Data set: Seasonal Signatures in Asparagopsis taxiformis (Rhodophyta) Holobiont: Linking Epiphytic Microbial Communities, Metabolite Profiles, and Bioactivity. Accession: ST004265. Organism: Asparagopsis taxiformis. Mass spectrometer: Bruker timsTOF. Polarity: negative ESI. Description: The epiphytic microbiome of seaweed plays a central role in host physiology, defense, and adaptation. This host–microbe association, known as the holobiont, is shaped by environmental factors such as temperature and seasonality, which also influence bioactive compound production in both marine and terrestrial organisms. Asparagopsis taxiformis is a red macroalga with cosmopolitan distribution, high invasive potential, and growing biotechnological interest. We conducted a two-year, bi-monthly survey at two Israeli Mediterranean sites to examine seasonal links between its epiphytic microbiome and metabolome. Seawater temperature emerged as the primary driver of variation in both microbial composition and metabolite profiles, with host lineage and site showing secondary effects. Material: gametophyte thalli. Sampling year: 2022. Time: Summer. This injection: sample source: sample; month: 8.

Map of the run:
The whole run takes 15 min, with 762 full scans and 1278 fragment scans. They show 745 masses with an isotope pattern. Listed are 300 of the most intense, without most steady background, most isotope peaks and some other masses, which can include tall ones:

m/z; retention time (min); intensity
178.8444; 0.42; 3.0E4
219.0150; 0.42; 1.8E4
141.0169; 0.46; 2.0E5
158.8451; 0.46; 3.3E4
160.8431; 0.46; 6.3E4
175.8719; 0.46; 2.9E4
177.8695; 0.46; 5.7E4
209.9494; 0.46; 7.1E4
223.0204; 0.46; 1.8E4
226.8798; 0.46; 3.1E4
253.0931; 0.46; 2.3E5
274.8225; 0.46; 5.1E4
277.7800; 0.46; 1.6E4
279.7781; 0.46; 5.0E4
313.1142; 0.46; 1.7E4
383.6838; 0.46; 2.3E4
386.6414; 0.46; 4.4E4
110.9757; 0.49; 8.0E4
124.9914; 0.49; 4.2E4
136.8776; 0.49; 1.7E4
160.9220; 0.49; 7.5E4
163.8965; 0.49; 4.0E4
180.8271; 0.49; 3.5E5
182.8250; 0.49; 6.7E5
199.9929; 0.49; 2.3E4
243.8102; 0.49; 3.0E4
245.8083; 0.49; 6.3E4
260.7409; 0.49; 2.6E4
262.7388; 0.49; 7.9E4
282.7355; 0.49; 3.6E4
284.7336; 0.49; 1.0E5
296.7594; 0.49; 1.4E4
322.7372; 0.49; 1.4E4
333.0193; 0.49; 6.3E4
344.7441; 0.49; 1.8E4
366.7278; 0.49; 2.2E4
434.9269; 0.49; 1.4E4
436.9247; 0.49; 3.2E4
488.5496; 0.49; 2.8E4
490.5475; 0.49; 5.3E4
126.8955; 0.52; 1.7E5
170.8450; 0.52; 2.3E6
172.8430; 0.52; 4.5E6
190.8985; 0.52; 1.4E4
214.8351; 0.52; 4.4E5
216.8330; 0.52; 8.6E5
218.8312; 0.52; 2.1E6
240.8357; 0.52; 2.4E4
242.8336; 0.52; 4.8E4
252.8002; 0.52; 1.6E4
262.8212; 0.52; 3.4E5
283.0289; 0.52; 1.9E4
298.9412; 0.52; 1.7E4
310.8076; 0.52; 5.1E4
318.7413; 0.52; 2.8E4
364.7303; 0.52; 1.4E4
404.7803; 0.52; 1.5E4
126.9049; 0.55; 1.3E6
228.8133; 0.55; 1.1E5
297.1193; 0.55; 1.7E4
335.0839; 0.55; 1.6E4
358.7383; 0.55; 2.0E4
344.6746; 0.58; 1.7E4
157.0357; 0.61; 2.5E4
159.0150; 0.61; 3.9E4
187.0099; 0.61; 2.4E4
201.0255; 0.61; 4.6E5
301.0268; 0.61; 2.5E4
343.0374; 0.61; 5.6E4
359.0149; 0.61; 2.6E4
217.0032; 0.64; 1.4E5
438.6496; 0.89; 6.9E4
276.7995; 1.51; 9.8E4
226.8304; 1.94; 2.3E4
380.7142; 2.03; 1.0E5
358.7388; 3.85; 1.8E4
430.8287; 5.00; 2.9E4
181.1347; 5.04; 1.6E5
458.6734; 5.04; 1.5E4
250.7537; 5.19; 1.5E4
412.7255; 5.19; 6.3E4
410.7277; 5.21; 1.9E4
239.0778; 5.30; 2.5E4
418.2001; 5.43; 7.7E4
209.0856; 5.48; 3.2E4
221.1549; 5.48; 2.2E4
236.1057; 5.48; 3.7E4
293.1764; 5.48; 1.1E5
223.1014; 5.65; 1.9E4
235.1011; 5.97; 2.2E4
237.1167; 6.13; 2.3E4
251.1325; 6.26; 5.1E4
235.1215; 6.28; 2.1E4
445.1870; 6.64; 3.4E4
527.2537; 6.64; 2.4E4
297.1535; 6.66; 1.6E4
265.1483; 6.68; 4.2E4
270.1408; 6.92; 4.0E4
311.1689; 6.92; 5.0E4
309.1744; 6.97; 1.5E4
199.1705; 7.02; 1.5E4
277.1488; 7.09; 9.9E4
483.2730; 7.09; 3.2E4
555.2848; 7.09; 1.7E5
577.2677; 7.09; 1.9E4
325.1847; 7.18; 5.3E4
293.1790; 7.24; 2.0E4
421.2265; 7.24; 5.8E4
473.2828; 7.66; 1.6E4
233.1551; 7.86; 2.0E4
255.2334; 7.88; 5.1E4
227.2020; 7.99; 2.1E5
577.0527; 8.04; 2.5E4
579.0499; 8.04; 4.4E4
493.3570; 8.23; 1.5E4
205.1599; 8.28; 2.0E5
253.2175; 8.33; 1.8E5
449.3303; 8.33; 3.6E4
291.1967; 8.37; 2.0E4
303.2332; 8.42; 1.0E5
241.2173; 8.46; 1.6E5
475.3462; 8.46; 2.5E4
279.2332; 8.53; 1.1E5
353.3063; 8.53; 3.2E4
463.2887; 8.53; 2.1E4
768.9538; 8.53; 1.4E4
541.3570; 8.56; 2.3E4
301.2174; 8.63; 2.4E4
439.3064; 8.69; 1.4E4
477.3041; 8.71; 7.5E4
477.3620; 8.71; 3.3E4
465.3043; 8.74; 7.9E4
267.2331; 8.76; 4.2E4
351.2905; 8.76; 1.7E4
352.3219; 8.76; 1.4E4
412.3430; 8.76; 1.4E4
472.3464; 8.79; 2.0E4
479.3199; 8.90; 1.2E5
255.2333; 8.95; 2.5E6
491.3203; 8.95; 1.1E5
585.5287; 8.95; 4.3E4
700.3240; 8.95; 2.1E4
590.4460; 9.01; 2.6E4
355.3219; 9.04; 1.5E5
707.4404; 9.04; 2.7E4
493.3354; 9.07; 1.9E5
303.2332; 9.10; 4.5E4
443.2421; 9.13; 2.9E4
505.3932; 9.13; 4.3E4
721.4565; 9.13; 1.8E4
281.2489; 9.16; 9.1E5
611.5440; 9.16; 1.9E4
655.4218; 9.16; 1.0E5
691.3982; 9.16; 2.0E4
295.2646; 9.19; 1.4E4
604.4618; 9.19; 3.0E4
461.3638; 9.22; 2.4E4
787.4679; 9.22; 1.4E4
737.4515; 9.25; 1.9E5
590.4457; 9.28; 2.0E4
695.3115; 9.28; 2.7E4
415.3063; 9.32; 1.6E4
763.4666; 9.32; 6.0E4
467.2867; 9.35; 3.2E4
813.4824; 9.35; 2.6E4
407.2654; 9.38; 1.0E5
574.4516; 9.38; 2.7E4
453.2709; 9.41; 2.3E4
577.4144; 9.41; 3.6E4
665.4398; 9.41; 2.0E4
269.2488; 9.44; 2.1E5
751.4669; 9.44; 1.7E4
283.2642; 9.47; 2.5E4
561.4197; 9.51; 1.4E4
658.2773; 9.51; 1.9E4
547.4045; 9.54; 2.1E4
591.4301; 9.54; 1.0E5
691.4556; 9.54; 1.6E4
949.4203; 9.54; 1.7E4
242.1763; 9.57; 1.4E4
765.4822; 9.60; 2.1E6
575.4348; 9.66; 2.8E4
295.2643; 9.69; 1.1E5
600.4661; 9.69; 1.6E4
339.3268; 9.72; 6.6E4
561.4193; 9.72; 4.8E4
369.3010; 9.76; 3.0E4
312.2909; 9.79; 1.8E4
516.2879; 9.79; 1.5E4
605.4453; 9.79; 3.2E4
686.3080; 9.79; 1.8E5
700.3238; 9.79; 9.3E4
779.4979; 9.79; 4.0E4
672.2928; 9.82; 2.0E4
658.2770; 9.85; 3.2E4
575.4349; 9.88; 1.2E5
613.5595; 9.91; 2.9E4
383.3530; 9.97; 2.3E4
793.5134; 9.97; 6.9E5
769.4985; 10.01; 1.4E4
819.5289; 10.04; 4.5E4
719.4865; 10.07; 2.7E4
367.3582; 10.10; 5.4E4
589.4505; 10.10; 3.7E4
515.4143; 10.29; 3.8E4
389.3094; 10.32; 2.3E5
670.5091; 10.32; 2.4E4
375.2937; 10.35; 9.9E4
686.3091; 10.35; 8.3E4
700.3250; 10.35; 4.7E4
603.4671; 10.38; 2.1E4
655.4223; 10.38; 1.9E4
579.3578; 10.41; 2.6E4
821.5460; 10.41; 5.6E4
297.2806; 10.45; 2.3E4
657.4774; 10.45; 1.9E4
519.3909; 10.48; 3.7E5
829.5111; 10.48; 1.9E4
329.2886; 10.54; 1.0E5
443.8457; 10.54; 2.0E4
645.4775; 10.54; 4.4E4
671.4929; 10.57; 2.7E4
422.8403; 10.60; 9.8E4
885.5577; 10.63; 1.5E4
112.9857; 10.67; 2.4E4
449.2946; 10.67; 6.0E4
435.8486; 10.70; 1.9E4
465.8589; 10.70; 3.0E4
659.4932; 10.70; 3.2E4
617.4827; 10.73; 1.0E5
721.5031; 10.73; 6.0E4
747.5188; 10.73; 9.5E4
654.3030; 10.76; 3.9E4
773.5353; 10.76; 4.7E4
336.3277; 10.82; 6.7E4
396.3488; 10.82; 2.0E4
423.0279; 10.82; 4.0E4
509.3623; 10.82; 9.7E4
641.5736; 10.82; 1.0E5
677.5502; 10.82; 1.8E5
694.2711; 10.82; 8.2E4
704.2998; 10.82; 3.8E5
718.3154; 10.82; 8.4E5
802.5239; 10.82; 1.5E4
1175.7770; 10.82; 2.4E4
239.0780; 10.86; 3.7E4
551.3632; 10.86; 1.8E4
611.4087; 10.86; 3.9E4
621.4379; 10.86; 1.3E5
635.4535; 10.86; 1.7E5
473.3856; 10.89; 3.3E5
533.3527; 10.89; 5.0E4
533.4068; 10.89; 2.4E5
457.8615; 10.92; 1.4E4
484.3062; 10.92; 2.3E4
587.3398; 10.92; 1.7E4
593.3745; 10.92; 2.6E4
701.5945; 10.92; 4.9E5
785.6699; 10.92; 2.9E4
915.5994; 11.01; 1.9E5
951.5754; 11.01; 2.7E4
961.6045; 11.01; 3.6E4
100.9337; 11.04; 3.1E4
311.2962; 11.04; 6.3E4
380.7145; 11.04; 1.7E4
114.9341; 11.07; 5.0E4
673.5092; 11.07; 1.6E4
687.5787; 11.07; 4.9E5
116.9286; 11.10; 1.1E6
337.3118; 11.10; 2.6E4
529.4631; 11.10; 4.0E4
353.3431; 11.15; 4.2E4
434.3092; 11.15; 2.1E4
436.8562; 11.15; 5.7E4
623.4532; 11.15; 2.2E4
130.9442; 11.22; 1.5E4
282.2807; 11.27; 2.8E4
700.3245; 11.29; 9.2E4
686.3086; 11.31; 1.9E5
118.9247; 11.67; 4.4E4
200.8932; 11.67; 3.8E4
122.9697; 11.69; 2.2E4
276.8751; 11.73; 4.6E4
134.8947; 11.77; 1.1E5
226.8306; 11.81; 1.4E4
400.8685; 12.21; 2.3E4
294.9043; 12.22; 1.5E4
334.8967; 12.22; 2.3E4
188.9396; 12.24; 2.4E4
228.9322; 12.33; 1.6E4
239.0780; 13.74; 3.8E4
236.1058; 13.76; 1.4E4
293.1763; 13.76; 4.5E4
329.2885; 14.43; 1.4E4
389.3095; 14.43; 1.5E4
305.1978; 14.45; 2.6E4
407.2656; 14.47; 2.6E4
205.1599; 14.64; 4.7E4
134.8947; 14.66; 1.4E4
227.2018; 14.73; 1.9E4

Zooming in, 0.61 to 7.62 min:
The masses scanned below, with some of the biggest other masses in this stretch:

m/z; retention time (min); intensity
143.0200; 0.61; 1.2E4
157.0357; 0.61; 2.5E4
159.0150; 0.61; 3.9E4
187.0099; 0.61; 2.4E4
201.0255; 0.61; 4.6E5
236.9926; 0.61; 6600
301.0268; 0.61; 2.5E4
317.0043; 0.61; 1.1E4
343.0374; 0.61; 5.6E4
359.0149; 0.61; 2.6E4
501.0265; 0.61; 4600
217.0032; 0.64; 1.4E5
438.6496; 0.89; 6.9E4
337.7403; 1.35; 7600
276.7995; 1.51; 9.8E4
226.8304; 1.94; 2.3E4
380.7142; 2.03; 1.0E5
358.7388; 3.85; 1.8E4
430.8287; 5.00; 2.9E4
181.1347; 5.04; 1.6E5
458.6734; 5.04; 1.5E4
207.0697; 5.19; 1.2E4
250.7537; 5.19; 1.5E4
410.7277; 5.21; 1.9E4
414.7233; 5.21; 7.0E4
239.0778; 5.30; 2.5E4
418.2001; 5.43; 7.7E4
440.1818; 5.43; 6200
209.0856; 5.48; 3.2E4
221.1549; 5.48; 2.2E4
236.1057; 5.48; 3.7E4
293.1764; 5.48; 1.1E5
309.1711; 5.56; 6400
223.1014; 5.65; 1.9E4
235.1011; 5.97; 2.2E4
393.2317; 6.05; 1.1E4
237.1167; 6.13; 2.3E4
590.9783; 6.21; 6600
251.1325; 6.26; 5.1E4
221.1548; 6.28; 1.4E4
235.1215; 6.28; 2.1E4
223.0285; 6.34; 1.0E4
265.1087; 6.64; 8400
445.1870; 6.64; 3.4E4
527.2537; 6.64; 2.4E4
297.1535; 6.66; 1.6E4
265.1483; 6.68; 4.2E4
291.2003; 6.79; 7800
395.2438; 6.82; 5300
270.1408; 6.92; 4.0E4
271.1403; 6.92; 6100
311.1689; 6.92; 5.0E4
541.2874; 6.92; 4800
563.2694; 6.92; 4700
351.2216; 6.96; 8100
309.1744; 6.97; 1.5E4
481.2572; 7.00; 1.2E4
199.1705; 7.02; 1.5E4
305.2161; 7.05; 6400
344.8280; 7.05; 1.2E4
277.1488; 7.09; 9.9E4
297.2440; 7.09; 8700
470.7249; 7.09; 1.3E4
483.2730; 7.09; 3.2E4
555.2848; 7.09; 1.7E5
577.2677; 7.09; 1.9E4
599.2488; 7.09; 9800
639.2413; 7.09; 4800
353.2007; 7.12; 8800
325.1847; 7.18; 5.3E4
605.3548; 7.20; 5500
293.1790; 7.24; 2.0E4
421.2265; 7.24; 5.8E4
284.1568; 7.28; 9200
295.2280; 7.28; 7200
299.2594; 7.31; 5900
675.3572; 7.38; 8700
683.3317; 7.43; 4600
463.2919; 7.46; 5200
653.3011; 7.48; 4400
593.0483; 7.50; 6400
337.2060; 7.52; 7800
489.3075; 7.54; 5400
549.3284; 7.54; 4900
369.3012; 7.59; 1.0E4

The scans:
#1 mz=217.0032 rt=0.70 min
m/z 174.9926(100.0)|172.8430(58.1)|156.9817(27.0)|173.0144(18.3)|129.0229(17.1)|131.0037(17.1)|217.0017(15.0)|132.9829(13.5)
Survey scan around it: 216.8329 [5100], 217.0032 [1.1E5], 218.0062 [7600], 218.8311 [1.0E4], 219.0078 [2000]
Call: Reads as inorganic or metal-containing ion. A better scan would help confirm this.

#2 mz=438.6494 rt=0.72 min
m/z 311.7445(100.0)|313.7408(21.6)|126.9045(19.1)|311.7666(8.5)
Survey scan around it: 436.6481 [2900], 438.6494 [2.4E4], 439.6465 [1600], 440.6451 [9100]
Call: Reads as inorganic or metal-containing ion. A better scan would help confirm this.

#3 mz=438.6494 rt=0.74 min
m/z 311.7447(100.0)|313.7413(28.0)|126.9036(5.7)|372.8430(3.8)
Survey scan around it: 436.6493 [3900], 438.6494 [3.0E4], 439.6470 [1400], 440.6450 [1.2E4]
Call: Reads as inorganic or metal-containing ion. A better scan would help confirm this.

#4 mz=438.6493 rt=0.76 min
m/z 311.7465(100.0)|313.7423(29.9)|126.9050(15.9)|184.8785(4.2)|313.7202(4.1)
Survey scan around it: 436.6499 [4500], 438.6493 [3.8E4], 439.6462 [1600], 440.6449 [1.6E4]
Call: Reads as inorganic or metal-containing ion. A better scan would help confirm this.

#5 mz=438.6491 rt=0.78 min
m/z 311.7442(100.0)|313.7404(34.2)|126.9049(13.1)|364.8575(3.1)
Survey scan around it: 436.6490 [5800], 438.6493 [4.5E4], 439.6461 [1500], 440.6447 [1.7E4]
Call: Reads as inorganic or metal-containing ion. A better scan would help confirm this.

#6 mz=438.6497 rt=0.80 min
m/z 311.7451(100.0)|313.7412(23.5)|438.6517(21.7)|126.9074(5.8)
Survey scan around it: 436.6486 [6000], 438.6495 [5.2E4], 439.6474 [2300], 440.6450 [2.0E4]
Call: Reads as inorganic or metal-containing ion. A better scan would help confirm this.

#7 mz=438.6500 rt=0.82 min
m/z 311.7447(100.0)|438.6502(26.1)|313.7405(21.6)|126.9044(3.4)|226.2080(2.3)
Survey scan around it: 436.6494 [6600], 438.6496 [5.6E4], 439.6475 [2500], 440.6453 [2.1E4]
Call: Reads as inorganic or metal-containing ion. A better scan would help confirm this.

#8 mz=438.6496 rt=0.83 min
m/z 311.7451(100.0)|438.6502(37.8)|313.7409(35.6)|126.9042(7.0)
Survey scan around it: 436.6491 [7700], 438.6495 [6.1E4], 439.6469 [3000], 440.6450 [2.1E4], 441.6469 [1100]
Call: Reads as inorganic or metal-containing ion. A better scan would help confirm this.

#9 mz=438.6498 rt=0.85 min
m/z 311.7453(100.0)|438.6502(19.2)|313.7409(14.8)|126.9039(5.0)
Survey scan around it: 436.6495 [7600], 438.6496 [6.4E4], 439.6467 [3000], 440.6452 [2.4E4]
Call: Reads as inorganic or metal-containing ion. A better scan would help confirm this.

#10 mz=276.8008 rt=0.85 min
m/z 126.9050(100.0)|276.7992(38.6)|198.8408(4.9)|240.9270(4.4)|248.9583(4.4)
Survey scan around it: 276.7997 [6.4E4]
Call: Reads as inorganic or metal-containing ion. A better scan would help confirm this.

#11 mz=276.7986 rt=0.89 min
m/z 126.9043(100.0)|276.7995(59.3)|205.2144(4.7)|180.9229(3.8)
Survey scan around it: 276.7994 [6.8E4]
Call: Reads as inorganic or metal-containing ion. A better scan would help confirm this.

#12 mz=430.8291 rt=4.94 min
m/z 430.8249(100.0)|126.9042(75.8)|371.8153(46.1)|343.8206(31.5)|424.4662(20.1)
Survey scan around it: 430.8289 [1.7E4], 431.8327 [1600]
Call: Reads as inorganic or metal-containing ion.

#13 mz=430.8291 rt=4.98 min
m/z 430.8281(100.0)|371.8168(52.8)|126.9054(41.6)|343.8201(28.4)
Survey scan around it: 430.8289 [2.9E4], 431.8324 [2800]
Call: Reads as inorganic or metal-containing ion.

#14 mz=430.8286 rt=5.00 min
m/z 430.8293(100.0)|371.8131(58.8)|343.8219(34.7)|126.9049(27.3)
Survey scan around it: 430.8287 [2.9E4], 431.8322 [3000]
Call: Reads as inorganic or metal-containing ion.

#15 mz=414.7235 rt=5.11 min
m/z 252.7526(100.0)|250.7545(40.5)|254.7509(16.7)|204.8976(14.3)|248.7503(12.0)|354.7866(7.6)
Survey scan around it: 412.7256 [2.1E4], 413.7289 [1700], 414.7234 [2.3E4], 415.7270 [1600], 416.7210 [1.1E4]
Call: Reads as inorganic or metal-containing ion.

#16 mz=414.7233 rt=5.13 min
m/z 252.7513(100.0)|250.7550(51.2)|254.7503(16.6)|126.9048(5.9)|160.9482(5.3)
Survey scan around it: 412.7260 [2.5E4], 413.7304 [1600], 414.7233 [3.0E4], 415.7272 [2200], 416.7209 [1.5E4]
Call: Reads as inorganic or metal-containing ion.

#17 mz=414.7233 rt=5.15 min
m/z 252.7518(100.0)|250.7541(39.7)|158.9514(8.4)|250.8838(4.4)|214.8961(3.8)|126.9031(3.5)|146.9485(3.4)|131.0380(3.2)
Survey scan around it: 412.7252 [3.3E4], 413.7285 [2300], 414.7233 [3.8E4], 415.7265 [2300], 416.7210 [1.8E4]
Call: Reads as inorganic or metal-containing ion.

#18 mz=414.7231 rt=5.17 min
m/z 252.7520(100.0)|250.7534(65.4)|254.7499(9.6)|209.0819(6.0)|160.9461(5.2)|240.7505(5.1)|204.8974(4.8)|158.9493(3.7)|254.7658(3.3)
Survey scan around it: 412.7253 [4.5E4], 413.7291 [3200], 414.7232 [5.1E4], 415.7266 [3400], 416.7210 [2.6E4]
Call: Reads as inorganic or metal-containing ion.

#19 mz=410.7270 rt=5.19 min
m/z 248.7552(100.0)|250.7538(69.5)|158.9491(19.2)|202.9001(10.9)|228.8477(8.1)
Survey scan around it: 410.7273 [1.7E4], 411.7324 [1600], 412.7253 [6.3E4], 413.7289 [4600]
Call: Reads as inorganic or metal-containing ion.

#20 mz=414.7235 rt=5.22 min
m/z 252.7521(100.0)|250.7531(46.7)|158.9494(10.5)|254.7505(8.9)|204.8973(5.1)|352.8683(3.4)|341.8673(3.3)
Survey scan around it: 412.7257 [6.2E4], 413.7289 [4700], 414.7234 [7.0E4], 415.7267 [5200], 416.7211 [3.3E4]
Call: Reads as inorganic or metal-containing ion.

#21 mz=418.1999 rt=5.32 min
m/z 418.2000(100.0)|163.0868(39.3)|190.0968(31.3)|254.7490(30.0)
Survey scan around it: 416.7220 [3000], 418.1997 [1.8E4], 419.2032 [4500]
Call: C22H24N7O2-; most likely C22H25N7O2 as [M-H]-. No structure assigned. A better scan would help confirm this.
Assigned peaks:
  418.2000: C22H24N7O2- (precursor)
  190.0968: C8H10N6-•
Structure candidates for C22H25N7O2 [M-H]-, most likely first:
  Cn1cc(-c2[nH]c3cc(NC(=O)C(N)C4CCCCC4)cc4c3c2C=NNC4=O)cn1 0.28
  something else 0.72

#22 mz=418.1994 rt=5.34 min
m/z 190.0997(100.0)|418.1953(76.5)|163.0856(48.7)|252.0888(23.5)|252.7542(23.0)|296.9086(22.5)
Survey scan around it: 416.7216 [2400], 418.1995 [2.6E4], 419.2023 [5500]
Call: Formula candidates: C19H33NO7P-, score 0.25; C21H28N3O6-, score 0.16. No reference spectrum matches.

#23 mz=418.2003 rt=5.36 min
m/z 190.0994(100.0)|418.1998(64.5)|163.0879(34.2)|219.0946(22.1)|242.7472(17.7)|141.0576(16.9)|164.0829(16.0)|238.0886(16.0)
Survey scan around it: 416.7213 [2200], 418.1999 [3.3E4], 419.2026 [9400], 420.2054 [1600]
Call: C22H24N7O2-; most likely C22H25N7O2 as [M-H]-. No structure assigned. A better scan would help confirm this.
Assigned peaks:
  418.1998: C22H24N7O2- (precursor)
  190.0994: C10H12N3O-
  164.0829: C8H10N3O-
  163.0879: C9H11N2O-
  141.0576: C10H7N-•
Structure candidates for C22H25N7O2 [M-H]-, most likely first:
  Cn1cc(-c2[nH]c3cc(NC(=O)C(N)C4CCCCC4)cc4c3c2C=NNC4=O)cn1 0.28
  something else 0.72

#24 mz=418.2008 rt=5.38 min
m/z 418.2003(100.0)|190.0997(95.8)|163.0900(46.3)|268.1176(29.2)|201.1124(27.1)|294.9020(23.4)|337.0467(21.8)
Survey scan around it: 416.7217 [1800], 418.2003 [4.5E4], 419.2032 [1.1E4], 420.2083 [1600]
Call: Ion formula probably C22H24N7O2-. A better scan would help confirm this.

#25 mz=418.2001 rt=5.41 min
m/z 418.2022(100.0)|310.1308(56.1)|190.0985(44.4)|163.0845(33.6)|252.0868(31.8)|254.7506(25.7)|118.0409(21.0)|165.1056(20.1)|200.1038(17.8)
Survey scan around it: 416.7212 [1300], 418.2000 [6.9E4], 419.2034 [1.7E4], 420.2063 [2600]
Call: C22H24N7O2-; most likely C22H25N7O2 as [M-H]-. No structure assigned.
Assigned peaks:
  418.2022: C22H24N7O2- (precursor)
  310.1308: C16H16N5O2-
  200.1038: C6H12N6O2-•
  190.0985: C10H12N3O-
  118.0409: C6H4N3-

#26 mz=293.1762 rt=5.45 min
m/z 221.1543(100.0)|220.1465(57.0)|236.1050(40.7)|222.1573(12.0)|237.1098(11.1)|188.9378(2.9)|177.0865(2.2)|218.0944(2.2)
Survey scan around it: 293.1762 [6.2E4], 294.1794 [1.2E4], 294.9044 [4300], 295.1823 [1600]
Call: Composition C17H25O4-; not identified further.
Assigned peaks:
  236.1050: C13H16O4-•
  221.1543: C14H21O2- (C3H4O2 lost)
  220.1465: C14H20O2-•

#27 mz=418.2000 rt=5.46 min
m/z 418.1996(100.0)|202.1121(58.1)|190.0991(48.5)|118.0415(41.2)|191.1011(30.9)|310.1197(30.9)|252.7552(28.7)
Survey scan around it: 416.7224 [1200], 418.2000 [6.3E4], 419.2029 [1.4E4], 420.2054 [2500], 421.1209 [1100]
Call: Ion formula probably C22H24N7O2-. A better scan would help confirm this.
Assigned peaks:
  418.1996: C22H24N7O2- (precursor)
  310.1197: C15H14N6O2-•
  202.1121: C12H14N2O-•
  190.0991: C10H12N3O-
  118.0415: C6H4N3-
Structure candidates for C22H25N7O2 [M-H]-, most likely first:
  Cn1cc(-c2[nH]c3cc(NC(=O)C(N)C4CCCCC4)cc4c3c2C=NNC4=O)cn1 0.24
  Cc1n[nH]c(C)c1Cc1c(C(=O)N2CCC(c3ccnc4ccnn34)CC2)noc1C 0.03
  something else 0.73

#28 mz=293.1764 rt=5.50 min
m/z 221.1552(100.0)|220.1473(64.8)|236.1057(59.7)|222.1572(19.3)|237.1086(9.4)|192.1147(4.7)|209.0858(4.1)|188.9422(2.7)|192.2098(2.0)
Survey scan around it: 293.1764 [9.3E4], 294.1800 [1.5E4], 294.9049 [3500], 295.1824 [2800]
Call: Tentatively CC(C)(C)C1=CC(O)(CCC(=O)O)C=C(C(C)(C)C)C1=O or a related isomer (C17H26O4, [M-H]-).
Assigned peaks:
  236.1057: C13H16O4-•
  221.1552: C14H21O2- (C3H4O2 lost)
  220.1473: C14H20O2-•
Structure candidates for C17H26O4 [M-H]-, most likely first:
  CC(C)(C)C1=CC(O)(CCC(=O)O)C=C(C(C)(C)C)C1=O 0.44
  2-(3,5-ditert-butyl-4-hydroxyphenoxy)propanoic acid, CC(Oc1cc(C(C)(C)C)c(O)c(C(C)(C)C)c1)C(=O)O 0.10
  something else 0.46

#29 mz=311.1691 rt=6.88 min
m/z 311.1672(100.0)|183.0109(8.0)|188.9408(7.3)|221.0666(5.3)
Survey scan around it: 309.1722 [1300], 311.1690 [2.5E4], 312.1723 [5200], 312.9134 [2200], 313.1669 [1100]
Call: Composition C17H27O3S-; not identified further. A better scan would help confirm this.

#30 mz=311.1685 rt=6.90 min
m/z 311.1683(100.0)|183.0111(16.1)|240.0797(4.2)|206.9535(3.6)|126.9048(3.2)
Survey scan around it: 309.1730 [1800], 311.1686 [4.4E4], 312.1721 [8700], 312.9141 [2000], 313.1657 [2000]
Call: Composition C17H27O3S-; not identified further. A better scan would help confirm this.

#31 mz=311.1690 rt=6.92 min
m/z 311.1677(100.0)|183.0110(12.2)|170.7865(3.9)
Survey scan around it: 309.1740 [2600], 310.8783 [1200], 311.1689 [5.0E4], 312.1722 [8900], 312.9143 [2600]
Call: Composition C17H27O3S-; not identified further. A better scan would help confirm this.

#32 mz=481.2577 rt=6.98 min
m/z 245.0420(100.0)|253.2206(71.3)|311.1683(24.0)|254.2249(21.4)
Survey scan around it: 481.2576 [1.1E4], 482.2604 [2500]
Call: Composition C22H42O9P-; not identified further. A better scan would help confirm this.

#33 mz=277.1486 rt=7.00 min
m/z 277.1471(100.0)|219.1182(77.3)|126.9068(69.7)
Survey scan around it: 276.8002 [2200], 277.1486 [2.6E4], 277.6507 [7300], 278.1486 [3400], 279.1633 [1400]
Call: Reads as multiply charged ion. This ion alone may not settle the call.

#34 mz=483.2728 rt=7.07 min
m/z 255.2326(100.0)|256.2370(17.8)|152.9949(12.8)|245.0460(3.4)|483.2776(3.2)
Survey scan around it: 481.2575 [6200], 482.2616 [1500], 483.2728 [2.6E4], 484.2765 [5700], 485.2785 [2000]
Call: Tentatively the lipid LPG 16:0 (C22H45O9P, [M-H]-).
Assigned peaks:
  483.2776: C22H44O9P- (precursor)
  255.2326: C16H31O2-
  152.9949: C3H6O5P-

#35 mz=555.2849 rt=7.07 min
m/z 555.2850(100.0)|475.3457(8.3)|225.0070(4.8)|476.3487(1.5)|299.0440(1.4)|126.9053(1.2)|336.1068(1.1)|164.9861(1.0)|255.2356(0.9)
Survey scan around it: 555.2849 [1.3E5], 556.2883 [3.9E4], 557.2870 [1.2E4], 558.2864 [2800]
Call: C25H47O11S-; most likely C25H48O11S as [M-H]-. No structure assigned.

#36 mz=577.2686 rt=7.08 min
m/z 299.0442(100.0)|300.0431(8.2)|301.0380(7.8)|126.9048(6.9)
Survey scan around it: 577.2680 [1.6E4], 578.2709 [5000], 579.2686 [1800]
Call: Elutes with scan 35, and the two masses fit one molecule, C25H48O11S, as [M-H]- there and [M+Na-2H]- here. Tentatively the lipid SQMG 16:0 (C25H48O11S, [M+Na-2H]-). This ion alone may not settle the call.
Assigned peaks:
  301.0380: C12H13O7S-
  299.0442: C9H15O9S-

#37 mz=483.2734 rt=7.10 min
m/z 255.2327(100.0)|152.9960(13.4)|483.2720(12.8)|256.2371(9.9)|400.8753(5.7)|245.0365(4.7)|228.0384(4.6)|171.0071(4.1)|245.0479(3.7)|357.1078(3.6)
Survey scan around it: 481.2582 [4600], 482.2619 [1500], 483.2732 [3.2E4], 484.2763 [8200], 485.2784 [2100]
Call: Lipid LPG 16:0 (C22H45O9P, [M-H]-), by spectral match. Compound class: lysophosphatidylglycerol.
Assigned peaks:
  483.2720: C22H44O9P- (precursor)
  255.2327: C16H31O2-
  171.0071: C3H8O6P-
  152.9960: C3H6O5P-

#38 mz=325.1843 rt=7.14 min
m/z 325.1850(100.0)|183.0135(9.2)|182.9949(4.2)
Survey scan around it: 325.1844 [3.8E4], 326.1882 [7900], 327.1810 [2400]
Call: Composition C18H29O3S-; not identified further. A better scan would help confirm this.

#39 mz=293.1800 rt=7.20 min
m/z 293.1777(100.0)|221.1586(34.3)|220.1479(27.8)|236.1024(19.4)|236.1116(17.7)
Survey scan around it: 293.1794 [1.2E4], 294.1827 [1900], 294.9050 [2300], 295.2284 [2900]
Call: Composition C14H29O4S-; not identified further. A better scan would help confirm this.

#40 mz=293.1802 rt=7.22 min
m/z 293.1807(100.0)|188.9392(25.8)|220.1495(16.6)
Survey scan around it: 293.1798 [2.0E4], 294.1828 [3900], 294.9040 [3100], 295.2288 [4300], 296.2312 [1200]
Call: Composition C14H29O4S-; not identified further. A better scan would help confirm this.

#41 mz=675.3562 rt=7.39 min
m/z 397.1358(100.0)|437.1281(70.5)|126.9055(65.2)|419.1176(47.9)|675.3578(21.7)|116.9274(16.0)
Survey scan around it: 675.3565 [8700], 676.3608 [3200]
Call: Ion formula probably C31H56NaO14-.
Assigned peaks:
  675.3578: C31H56NaO14- (precursor)
  437.1281: C15H26NaO13-
  419.1176: C15H24NaO12-
  397.1358: C15H25O12-

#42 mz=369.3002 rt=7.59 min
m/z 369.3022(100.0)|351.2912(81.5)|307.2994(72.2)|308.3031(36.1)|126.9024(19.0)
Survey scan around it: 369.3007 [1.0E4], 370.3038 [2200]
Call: C22H41O4-; most likely C22H42O4 as [M-H]-. No structure assigned.

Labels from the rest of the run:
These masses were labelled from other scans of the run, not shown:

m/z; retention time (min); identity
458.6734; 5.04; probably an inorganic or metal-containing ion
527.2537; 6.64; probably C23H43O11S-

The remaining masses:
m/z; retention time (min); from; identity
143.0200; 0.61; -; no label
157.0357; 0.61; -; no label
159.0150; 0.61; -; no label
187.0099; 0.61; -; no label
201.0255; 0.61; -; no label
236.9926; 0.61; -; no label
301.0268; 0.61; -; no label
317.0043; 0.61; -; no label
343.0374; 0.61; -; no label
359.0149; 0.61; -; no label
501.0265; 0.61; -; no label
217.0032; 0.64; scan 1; probably an inorganic or metal-containing ion
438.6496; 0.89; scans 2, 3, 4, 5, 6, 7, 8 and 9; probably an inorganic or metal-containing ion
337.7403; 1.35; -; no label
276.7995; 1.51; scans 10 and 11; probably an inorganic or metal-containing ion
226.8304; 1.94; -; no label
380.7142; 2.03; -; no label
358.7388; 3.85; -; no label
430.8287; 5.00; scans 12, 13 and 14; probably an inorganic or metal-containing ion
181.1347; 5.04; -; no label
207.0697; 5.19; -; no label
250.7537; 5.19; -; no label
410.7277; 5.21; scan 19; probably an inorganic or metal-containing ion
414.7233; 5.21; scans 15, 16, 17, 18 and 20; probably an inorganic or metal-containing ion
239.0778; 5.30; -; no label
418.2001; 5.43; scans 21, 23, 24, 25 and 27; probably C22H25N7O2 [M-H]-
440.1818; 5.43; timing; probably [M+Na-2H]- of the molecule that gives 418.2001 (C22H25N7O2)
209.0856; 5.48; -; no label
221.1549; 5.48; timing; probably an in-source fragment of the molecule that gives 293.1764 (tentatively CC(C)(C)C1=CC(O)(CCC(=O)O)C=C(C(C)(C)C)C1=O or an isomer), usually a lab contaminant
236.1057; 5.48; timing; probably an in-source fragment of the molecule that gives 293.1764 (tentatively CC(C)(C)C1=CC(O)(CCC(=O)O)C=C(C(C)(C)C)C1=O or an isomer), usually a lab contaminant
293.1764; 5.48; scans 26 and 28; tentatively CC(C)(C)C1=CC(O)(CCC(=O)O)C=C(C(C)(C)C)C1=O or an isomer, C17H26O4 [M-H]-, usually a lab contaminant
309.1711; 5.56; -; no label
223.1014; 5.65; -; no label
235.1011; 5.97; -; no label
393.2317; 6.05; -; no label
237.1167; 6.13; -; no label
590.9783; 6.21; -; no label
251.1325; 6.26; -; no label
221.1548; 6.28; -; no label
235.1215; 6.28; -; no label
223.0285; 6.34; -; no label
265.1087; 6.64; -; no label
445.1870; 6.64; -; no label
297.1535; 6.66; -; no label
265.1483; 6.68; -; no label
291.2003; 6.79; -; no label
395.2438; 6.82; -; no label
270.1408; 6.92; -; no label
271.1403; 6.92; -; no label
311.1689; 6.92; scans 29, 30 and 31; probably C17H27O3S-
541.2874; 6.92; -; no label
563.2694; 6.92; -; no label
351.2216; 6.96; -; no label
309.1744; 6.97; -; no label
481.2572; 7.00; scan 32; probably C22H42O9P-
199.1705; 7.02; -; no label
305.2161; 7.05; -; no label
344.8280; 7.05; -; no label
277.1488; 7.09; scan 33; probably a multiply charged ion
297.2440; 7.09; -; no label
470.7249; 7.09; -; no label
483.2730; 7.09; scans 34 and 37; putatively LPG 16:0, C22H45O9P [M-H]-
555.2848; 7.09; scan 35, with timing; probably [M-H]- of the molecule that gives 577.2677 (tentatively SQMG 16:0)
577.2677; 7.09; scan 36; tentatively SQMG 16:0, C25H48O11S [M+Na-2H]-
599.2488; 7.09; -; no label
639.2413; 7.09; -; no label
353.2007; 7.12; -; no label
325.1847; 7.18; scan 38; probably C18H29O3S-
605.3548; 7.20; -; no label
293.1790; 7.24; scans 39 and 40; probably C14H29O4S-
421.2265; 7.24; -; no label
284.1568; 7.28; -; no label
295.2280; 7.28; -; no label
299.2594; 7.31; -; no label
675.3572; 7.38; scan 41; tentatively C31H56NaO14-
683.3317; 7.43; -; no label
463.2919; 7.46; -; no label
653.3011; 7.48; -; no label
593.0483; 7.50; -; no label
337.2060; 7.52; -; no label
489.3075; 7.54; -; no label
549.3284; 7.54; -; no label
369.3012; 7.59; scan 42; probably C22H42O4 [M-H]-

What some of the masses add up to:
- At 5.43 min, 2 masses probably come from one molecule, C22H25N7O2: 418.2001 [M-H]- and 440.1818 [M+Na-2H]-.
- At 5.48 min, 3 masses probably come from one molecule, tentatively CC(C)(C)C1=CC(O)(CCC(=O)O)C=C(C(C)(C)C)C1=O or an isomer (C17H26O4), usually a lab contaminant: 293.1764 [M-H]-, 221.1549 fragment and 236.1057 fragment.
- At 7.09 min, 2 masses probably come from one molecule, tentatively SQMG 16:0 (C25H48O11S): 577.2677 [M+Na-2H]- and 555.2848 [M-H]-.